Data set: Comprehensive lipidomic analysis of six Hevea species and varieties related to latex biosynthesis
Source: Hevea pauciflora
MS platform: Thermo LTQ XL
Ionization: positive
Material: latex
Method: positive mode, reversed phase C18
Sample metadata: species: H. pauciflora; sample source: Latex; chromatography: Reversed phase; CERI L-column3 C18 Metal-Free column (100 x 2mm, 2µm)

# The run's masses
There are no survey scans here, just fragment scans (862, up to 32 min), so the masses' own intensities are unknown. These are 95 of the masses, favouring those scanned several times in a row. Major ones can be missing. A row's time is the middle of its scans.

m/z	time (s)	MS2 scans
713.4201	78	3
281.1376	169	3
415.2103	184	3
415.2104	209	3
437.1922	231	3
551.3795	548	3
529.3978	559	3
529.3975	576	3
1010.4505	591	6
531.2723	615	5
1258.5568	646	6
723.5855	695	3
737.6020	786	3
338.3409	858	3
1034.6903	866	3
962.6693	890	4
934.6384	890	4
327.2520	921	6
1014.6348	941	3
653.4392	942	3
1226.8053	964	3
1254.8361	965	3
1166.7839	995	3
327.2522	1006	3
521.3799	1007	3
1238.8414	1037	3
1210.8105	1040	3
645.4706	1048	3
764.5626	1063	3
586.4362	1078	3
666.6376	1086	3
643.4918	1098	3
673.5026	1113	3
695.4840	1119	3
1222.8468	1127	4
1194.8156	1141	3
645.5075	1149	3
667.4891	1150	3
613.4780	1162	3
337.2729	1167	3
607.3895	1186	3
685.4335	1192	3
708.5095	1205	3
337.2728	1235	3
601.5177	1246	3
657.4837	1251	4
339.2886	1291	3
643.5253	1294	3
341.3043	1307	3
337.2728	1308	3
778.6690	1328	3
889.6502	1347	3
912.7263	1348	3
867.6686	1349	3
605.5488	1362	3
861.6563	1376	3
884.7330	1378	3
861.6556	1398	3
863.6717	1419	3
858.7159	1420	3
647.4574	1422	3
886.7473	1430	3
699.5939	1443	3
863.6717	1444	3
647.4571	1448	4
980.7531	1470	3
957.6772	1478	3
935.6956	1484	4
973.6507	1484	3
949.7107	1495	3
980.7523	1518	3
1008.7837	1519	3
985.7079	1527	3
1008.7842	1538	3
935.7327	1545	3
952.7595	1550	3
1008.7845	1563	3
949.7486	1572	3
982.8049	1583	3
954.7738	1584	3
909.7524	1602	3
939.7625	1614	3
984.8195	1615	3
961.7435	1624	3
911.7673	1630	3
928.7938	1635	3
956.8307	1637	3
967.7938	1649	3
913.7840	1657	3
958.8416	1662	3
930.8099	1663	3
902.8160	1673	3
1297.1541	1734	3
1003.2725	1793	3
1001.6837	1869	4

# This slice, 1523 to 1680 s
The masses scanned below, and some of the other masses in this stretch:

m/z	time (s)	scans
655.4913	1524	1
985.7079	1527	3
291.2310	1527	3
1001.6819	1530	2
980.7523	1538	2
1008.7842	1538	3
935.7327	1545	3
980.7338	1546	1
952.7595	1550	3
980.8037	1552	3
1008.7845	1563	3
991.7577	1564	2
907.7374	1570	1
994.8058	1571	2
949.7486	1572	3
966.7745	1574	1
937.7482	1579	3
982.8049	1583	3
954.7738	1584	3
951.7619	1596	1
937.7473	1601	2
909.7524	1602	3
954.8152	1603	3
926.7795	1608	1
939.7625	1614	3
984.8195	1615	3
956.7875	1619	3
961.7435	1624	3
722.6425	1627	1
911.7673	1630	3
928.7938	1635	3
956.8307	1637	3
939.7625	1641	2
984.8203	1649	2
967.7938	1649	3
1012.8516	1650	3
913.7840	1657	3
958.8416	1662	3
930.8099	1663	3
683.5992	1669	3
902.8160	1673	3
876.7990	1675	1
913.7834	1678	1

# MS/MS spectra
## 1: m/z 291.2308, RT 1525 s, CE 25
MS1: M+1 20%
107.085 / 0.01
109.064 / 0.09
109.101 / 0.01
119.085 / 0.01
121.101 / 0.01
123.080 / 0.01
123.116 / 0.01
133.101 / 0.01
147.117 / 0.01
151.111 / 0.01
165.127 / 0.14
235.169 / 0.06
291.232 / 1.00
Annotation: C19H31O2+; most likely C19H30O2 as [M+H]+. No structure assigned.
Annotated peaks: m/z 107.085 C8H11+ loss of C11H20O2 | m/z 109.064 C7H9O+ loss of C12H22O | m/z 109.101 C8H13+ loss of C11H18O2 | m/z 121.101 C9H13+ loss of C10H18O2 | m/z 123.080 C8H11O+ loss of C11H20O | m/z 123.116 C9H15+ loss of C10H16O2 | m/z 133.101 C10H13+ loss of C9H18O2 | m/z 147.117 C11H15+ loss of C8H16O2 | m/z 165.127 C11H17O+ loss of C8H14O | m/z 235.169 C15H23O2+ loss of C4H8 | m/z 291.232 C19H31O2+ precursor

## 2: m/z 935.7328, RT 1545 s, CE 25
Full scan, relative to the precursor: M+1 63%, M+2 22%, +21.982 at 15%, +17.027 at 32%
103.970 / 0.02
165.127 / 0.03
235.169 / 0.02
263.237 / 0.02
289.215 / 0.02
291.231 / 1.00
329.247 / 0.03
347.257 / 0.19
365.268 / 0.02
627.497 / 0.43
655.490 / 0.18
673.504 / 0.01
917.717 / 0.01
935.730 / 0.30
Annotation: Ion formula probably C59H99O8+.
Annotated peaks: m/z 291.231 C19H31O2+ | m/z 347.257 C22H35O3+ | m/z 627.497 C40H67O5+ | m/z 655.490 C41H67O6+ | m/z 935.730 C59H99O8+ precursor

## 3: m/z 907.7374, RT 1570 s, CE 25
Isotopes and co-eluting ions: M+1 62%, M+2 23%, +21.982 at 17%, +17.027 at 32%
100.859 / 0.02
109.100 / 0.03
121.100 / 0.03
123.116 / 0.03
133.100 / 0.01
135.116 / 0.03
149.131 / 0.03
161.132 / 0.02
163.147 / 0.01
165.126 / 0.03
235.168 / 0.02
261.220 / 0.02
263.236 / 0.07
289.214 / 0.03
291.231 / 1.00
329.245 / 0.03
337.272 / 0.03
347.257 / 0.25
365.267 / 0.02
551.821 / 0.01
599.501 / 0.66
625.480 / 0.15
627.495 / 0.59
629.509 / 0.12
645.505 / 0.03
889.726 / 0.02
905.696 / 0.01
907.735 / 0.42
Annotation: Ion formula probably C58H99O7+.
Annotated peaks: m/z 263.236 C18H31O+ | m/z 291.231 C19H31O2+ | m/z 347.257 C22H35O3+ | m/z 599.501 C39H67O4+ | m/z 625.480 C40H65O5+ | m/z 627.495 C40H67O5+ | m/z 629.509 C40H69O5+ | m/z 907.735 C58H99O7+ precursor

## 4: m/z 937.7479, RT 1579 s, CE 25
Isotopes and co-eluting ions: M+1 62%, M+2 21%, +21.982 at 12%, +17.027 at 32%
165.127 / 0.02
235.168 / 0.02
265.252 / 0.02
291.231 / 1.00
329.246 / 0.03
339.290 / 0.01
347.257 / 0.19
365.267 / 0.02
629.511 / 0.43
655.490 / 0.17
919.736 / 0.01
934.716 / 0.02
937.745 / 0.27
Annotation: C59H101O8+; most likely C59H100O8 as [M+H]+. No structure assigned. Likely class: Glycerolipids.
Annotated peaks: m/z 291.231 C19H31O2+ | m/z 347.257 C22H35O3+ | m/z 629.511 C40H69O5+ | m/z 655.490 C41H67O6+ | m/z 937.745 C59H101O8+ precursor

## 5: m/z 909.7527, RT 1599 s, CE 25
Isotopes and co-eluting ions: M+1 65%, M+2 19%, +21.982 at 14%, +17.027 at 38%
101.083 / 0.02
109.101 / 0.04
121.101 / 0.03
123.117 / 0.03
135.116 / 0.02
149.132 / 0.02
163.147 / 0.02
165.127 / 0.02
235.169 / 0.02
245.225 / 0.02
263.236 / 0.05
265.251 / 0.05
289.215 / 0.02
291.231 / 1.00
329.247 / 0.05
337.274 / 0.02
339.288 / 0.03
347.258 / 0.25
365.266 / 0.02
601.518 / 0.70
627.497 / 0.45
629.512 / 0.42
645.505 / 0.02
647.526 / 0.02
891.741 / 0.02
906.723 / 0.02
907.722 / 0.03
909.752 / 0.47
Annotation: C58H101O7+; most likely C58H100O7 as [M+H]+. No structure assigned. Likely class: Glycerolipids.
Possible structures for C58H100O7 [M+H]+ (probability): CCCCCC=CCC=CCCCCCCCC(=O)OC(COC(=O)CCCCCCCC=CCCCCCCCC)COC(=O)CCCCCCCCc1oc(CCCCC)cc1C (in silico), p=17% | other, p=83%
Annotated peaks: m/z 109.101 C8H13+ | m/z 263.236 C18H31O+ | m/z 265.251 C18H33O+ | m/z 291.231 C19H31O2+ | m/z 329.247 C22H33O2+ | m/z 601.518 C39H69O4+ | m/z 627.497 C40H67O5+ | m/z 629.512 C40H69O5+ | m/z 909.752 C58H101O7+ precursor

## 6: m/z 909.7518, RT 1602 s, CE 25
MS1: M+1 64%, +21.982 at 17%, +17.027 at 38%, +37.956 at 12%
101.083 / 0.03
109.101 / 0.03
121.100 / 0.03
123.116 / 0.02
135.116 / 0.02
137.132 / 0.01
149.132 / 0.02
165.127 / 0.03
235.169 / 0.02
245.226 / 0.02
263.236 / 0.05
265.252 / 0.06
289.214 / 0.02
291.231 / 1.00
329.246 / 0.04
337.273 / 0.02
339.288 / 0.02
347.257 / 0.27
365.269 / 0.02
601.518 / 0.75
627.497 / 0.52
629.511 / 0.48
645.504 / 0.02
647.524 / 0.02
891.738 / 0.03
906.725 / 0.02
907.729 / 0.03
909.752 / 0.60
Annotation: C58H101O7+; most likely C58H100O7 as [M+H]+. No structure assigned. Likely class: Glycerolipids.
Possible structures for C58H100O7 [M+H]+ (probability): CCCCCC=CCC=CCCCCCCCC(=O)OC(COC(=O)CCCCCCCC=CCCCCCCCC)COC(=O)CCCCCCCCc1oc(CCCCC)cc1C (in silico), p=17% | other, p=83%
Annotated peaks: m/z 263.236 C18H31O+ | m/z 265.252 C18H33O+ | m/z 291.231 C19H31O2+ | m/z 347.257 C22H35O3+ | m/z 601.518 C39H69O4+ | m/z 627.497 C40H67O5+ | m/z 629.511 C40H69O5+ | m/z 909.752 C58H101O7+ precursor

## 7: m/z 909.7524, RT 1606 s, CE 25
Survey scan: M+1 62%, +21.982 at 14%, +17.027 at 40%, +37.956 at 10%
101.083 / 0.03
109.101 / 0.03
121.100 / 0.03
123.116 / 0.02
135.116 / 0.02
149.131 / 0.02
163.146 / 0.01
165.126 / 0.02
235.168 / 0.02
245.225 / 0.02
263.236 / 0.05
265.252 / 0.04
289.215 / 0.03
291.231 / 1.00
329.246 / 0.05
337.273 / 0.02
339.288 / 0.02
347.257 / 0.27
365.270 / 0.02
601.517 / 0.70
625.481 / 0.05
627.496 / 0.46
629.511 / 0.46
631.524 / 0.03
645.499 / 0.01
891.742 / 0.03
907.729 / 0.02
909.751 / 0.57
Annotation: C58H101O7+; most likely C58H100O7 as [M+H]+. No structure assigned. Likely class: Glycerolipids.
Possible structures for C58H100O7 [M+H]+ (probability): CCCCCC=CCC=CCCCCCCCC(=O)OC(COC(=O)CCCCCCCC=CCCCCCCCC)COC(=O)CCCCCCCCc1oc(CCCCC)cc1C (in silico), p=17% | other, p=83%
Annotated peaks: m/z 263.236 C18H31O+ | m/z 265.252 C18H33O+ | m/z 291.231 C19H31O2+ | m/z 329.246 C22H33O2+ | m/z 347.257 C22H35O3+ | m/z 601.517 C39H69O4+ | m/z 625.481 C40H65O5+ | m/z 627.496 C40H67O5+ | m/z 629.511 C40H69O5+ | m/z 909.751 C58H101O7+ precursor

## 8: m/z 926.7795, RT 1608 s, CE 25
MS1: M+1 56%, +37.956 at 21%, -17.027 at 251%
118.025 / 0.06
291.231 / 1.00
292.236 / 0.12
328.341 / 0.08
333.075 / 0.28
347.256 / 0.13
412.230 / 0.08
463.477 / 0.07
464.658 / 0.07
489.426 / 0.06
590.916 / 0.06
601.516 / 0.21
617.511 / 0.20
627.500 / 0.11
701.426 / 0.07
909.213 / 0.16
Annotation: The ion is C58H104NO7+. Another ion of the same compound would help confirm this.
Annotated peaks: m/z 291.231 C19H31O2+ | m/z 347.256 C22H35O3+ | m/z 412.230 C21H34NO7+ | m/z 601.516 C39H69O4+ | m/z 617.511 C39H69O5+

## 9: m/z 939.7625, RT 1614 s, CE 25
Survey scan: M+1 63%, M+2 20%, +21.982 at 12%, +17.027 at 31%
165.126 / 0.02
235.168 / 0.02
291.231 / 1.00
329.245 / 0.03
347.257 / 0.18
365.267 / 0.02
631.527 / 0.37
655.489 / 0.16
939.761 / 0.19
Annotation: Ion formula probably C59H103O8+.
Annotated peaks: m/z 291.231 C19H31O2+ | m/z 347.257 C22H35O3+ | m/z 631.527 C40H71O5+ | m/z 655.489 C41H67O6+ | m/z 939.761 C59H103O8+ precursor

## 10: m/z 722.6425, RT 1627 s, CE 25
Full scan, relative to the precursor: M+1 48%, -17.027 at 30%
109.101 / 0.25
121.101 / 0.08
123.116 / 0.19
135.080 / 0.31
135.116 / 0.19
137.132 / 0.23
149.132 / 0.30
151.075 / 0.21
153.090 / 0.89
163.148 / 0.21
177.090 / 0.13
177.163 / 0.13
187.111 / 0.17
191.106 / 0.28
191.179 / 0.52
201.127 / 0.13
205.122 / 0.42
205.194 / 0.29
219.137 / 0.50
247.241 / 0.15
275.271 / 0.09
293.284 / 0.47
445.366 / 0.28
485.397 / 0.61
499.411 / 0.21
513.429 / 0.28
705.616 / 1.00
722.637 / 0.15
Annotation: C48H84NO3+; most likely C48H80O3 as [M+NH4]+. No structure assigned.
Annotated peaks: m/z 109.101 C8H13+ | m/z 121.101 C9H13+ | m/z 123.116 C9H15+ | m/z 135.080 C9H11O+ | m/z 135.116 C10H15+ | m/z 137.132 C10H17+ | m/z 149.132 C11H17+ | m/z 151.075 C9H11O2+ | m/z 153.090 C9H13O2+ | m/z 163.148 C12H19+ | m/z 177.090 C11H13O2+ | m/z 177.163 C13H21+ | m/z 187.111 C13H15O+ | m/z 191.106 C12H15O2+ | m/z 191.179 C14H23+ | m/z 201.127 C14H17O+ | m/z 205.122 C13H17O2+ | m/z 205.194 C15H25+ | m/z 219.137 C14H19O2+ | m/z 247.241 C18H31+ | m/z 275.271 C20H35+ | m/z 445.366 C29H49O3+ | m/z 485.397 C32H53O3+ | m/z 499.411 C33H55O3+ | m/z 513.429 C34H57O3+ | m/z 705.616 C48H81O3+ loss of NH3 | m/z 722.637 C48H84NO3+ precursor

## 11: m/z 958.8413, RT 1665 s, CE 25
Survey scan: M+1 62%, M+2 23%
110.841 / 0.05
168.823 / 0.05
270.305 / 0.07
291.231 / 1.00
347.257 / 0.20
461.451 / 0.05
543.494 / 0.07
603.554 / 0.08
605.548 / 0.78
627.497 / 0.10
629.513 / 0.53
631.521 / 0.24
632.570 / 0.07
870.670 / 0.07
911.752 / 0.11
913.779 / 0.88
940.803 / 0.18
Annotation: Ion formula probably C60H112NO7+.
Annotated peaks: m/z 291.231 C19H31O2+ | m/z 347.257 C22H35O3+ | m/z 603.554 C36H75O6+ | m/z 605.548 C39H73O4+ | m/z 629.513 C40H69O5+ | m/z 913.779 C58H105O7+ loss of C2H7N | m/z 940.803 C60H108O7+•

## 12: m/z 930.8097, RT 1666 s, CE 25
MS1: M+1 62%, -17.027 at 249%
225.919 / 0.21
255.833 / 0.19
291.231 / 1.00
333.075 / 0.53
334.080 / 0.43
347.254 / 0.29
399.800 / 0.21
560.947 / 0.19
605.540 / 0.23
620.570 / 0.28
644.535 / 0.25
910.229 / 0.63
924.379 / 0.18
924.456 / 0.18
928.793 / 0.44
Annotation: Ion formula probably C58H108NO7+. Another ion of the same compound would help confirm this.

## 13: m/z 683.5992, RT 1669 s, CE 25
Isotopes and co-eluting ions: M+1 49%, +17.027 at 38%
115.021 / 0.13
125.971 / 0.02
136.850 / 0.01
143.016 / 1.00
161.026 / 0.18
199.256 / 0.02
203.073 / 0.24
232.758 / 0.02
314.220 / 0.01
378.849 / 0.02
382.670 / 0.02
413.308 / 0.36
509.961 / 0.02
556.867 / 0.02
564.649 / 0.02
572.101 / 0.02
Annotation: Tentatively octadecyl 3-(3-octadecoxy-3-oxopropyl)sulfanylpropanoate, CCCCCCCCCCCCCCCCCCOC(=O)CCSCCC(=O)OCCCCCCCCCCCCCCCCCC or a related isomer (C42H82O4S, [M+H]+).
Annotated peaks: m/z 115.021 C5H7OS+ | m/z 143.016 C6H7O2S+ | m/z 161.026 C6H9O3S+ | m/z 203.073 C9H15O3S+

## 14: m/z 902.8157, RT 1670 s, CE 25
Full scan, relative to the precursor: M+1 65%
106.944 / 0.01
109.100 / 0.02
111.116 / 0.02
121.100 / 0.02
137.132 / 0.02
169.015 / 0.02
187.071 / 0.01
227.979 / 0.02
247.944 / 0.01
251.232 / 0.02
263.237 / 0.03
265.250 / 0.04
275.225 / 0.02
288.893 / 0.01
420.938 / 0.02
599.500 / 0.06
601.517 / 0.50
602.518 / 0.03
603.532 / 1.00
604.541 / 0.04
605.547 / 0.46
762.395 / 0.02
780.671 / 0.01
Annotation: triacylglycerol; TG 54:3; C57H104O6; [M+NH4]+.
Annotated peaks: m/z 601.517 C39H69O4+ | m/z 603.532 C39H71O4+ | m/z 605.547 C39H73O4+

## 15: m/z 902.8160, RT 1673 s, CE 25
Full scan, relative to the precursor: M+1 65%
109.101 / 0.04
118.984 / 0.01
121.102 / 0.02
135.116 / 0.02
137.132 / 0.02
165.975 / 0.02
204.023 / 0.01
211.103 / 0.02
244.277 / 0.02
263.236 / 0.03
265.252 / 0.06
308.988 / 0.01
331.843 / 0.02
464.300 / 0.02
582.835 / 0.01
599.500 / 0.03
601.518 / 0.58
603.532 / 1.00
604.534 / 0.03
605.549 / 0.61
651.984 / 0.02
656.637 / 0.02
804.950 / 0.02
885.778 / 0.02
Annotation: Level 3: TG 54:3 | C57H104O6 | [M+NH4]+.
Annotated peaks: m/z 109.101 C8H13+ | m/z 265.252 C18H33O+ | m/z 601.518 C39H69O4+ | m/z 603.532 C39H71O4+ | m/z 605.549 C39H73O4+

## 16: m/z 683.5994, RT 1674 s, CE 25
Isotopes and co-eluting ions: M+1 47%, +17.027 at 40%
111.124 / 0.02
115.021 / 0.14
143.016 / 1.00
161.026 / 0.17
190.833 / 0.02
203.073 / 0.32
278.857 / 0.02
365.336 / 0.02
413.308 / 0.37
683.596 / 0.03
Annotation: Tentatively octadecyl 3-(3-octadecoxy-3-oxopropyl)sulfanylpropanoate, CCCCCCCCCCCCCCCCCCOC(=O)CCSCCC(=O)OCCCCCCCCCCCCCCCCCC or a related isomer (C42H82O4S, [M+H]+).
Annotated peaks: m/z 115.021 C5H7OS+ | m/z 143.016 C6H7O2S+ | m/z 161.026 C6H9O3S+ | m/z 203.073 C9H15O3S+ | m/z 413.308 C24H45O3S+ | m/z 683.596 C42H83O4S+ precursor

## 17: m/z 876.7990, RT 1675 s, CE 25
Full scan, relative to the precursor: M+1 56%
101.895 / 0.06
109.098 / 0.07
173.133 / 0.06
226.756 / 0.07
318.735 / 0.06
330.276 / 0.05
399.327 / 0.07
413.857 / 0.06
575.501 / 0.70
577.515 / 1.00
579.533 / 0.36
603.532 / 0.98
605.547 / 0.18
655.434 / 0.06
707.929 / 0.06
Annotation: [M+NH4]+ of TG 52:2, C55H102O6 (rule-based lipid annotation). Sum composition; the individual chains are not resolved.
Annotated peaks: m/z 575.501 C37H67O4+ | m/z 577.515 C37H69O4+ | m/z 579.533 C37H71O4+ | m/z 603.532 C39H71O4+ | m/z 605.547 C39H73O4+

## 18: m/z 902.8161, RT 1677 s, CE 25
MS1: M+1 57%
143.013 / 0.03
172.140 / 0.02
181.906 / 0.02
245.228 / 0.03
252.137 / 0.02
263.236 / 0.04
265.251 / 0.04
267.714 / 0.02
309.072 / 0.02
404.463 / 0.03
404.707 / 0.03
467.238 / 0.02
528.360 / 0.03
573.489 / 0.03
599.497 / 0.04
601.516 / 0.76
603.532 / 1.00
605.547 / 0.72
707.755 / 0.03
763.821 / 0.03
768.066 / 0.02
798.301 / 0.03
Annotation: Level 3: TG 54:3 | C57H104O6 | [M+NH4]+.
Annotated peaks: m/z 265.251 C18H33O+ | m/z 601.516 C39H69O4+ | m/z 603.532 C39H71O4+ | m/z 605.547 C39H73O4+

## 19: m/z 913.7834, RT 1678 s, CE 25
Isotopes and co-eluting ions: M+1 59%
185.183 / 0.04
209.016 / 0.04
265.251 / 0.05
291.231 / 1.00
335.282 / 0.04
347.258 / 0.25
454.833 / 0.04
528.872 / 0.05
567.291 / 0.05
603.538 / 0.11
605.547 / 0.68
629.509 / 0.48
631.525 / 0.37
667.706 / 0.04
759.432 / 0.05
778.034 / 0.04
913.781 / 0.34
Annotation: C58H105O7+; most likely C58H104O7 as [M+H]+. No structure assigned.
Possible structures for C58H104O7 [M+H]+ (probability): CCCCCCCCC=CCCCCCCCC(=O)OC(COC(=O)CCCCCCCCCCCCCCCCC)COC(=O)CCCCCCCCc1oc(CCCCC)cc1C (in silico), p=15% | other, p=85%
Annotated peaks: m/z 265.251 C18H33O+ | m/z 291.231 C19H31O2+ | m/z 605.547 C39H73O4+ | m/z 629.509 C40H69O5+ | m/z 631.525 C40H71O5+ | m/z 913.781 C58H105O7+ precursor

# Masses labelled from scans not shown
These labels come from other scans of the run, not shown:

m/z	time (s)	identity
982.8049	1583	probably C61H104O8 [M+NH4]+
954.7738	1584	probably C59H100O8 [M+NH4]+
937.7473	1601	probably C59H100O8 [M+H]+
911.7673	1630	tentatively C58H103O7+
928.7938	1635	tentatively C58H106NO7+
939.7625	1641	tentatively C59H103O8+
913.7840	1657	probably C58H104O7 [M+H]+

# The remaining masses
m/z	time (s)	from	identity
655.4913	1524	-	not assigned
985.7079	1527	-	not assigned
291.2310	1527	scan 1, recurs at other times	probably C19H30O2 [M+H]+ (perhaps background, or a peak's tail)
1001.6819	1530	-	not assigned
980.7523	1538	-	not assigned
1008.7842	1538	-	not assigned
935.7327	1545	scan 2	tentatively C59H99O8+
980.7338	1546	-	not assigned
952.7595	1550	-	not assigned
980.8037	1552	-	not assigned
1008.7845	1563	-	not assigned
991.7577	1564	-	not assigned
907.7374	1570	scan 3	tentatively C58H99O7+
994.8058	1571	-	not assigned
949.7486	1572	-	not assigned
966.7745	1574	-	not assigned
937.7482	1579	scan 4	probably C59H100O8 [M+H]+
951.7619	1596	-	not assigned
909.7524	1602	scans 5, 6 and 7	probably C58H100O7 [M+H]+
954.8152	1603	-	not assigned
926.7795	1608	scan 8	probably C58H104NO7+
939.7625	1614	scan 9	tentatively C59H103O8+
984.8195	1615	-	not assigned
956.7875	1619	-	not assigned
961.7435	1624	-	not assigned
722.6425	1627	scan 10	probably C48H80O3 [M+NH4]+
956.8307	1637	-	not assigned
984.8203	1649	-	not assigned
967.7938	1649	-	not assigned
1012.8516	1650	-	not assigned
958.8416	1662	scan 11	tentatively C60H112NO7+
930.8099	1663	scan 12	tentatively C58H108NO7+
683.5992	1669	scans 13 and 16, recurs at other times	tentatively octadecyl 3-(3-octadecoxy-3-oxopropyl)sulfanylpropanoate or an isomer, C42H82O4S [M+H]+, usually a lab contaminant (perhaps background, or a peak's tail)
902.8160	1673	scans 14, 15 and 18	TG 54:3, C57H104O6 [M+NH4]+
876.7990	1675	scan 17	TG 52:2, C55H102O6 [M+NH4]+
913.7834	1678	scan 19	probably C58H104O7 [M+H]+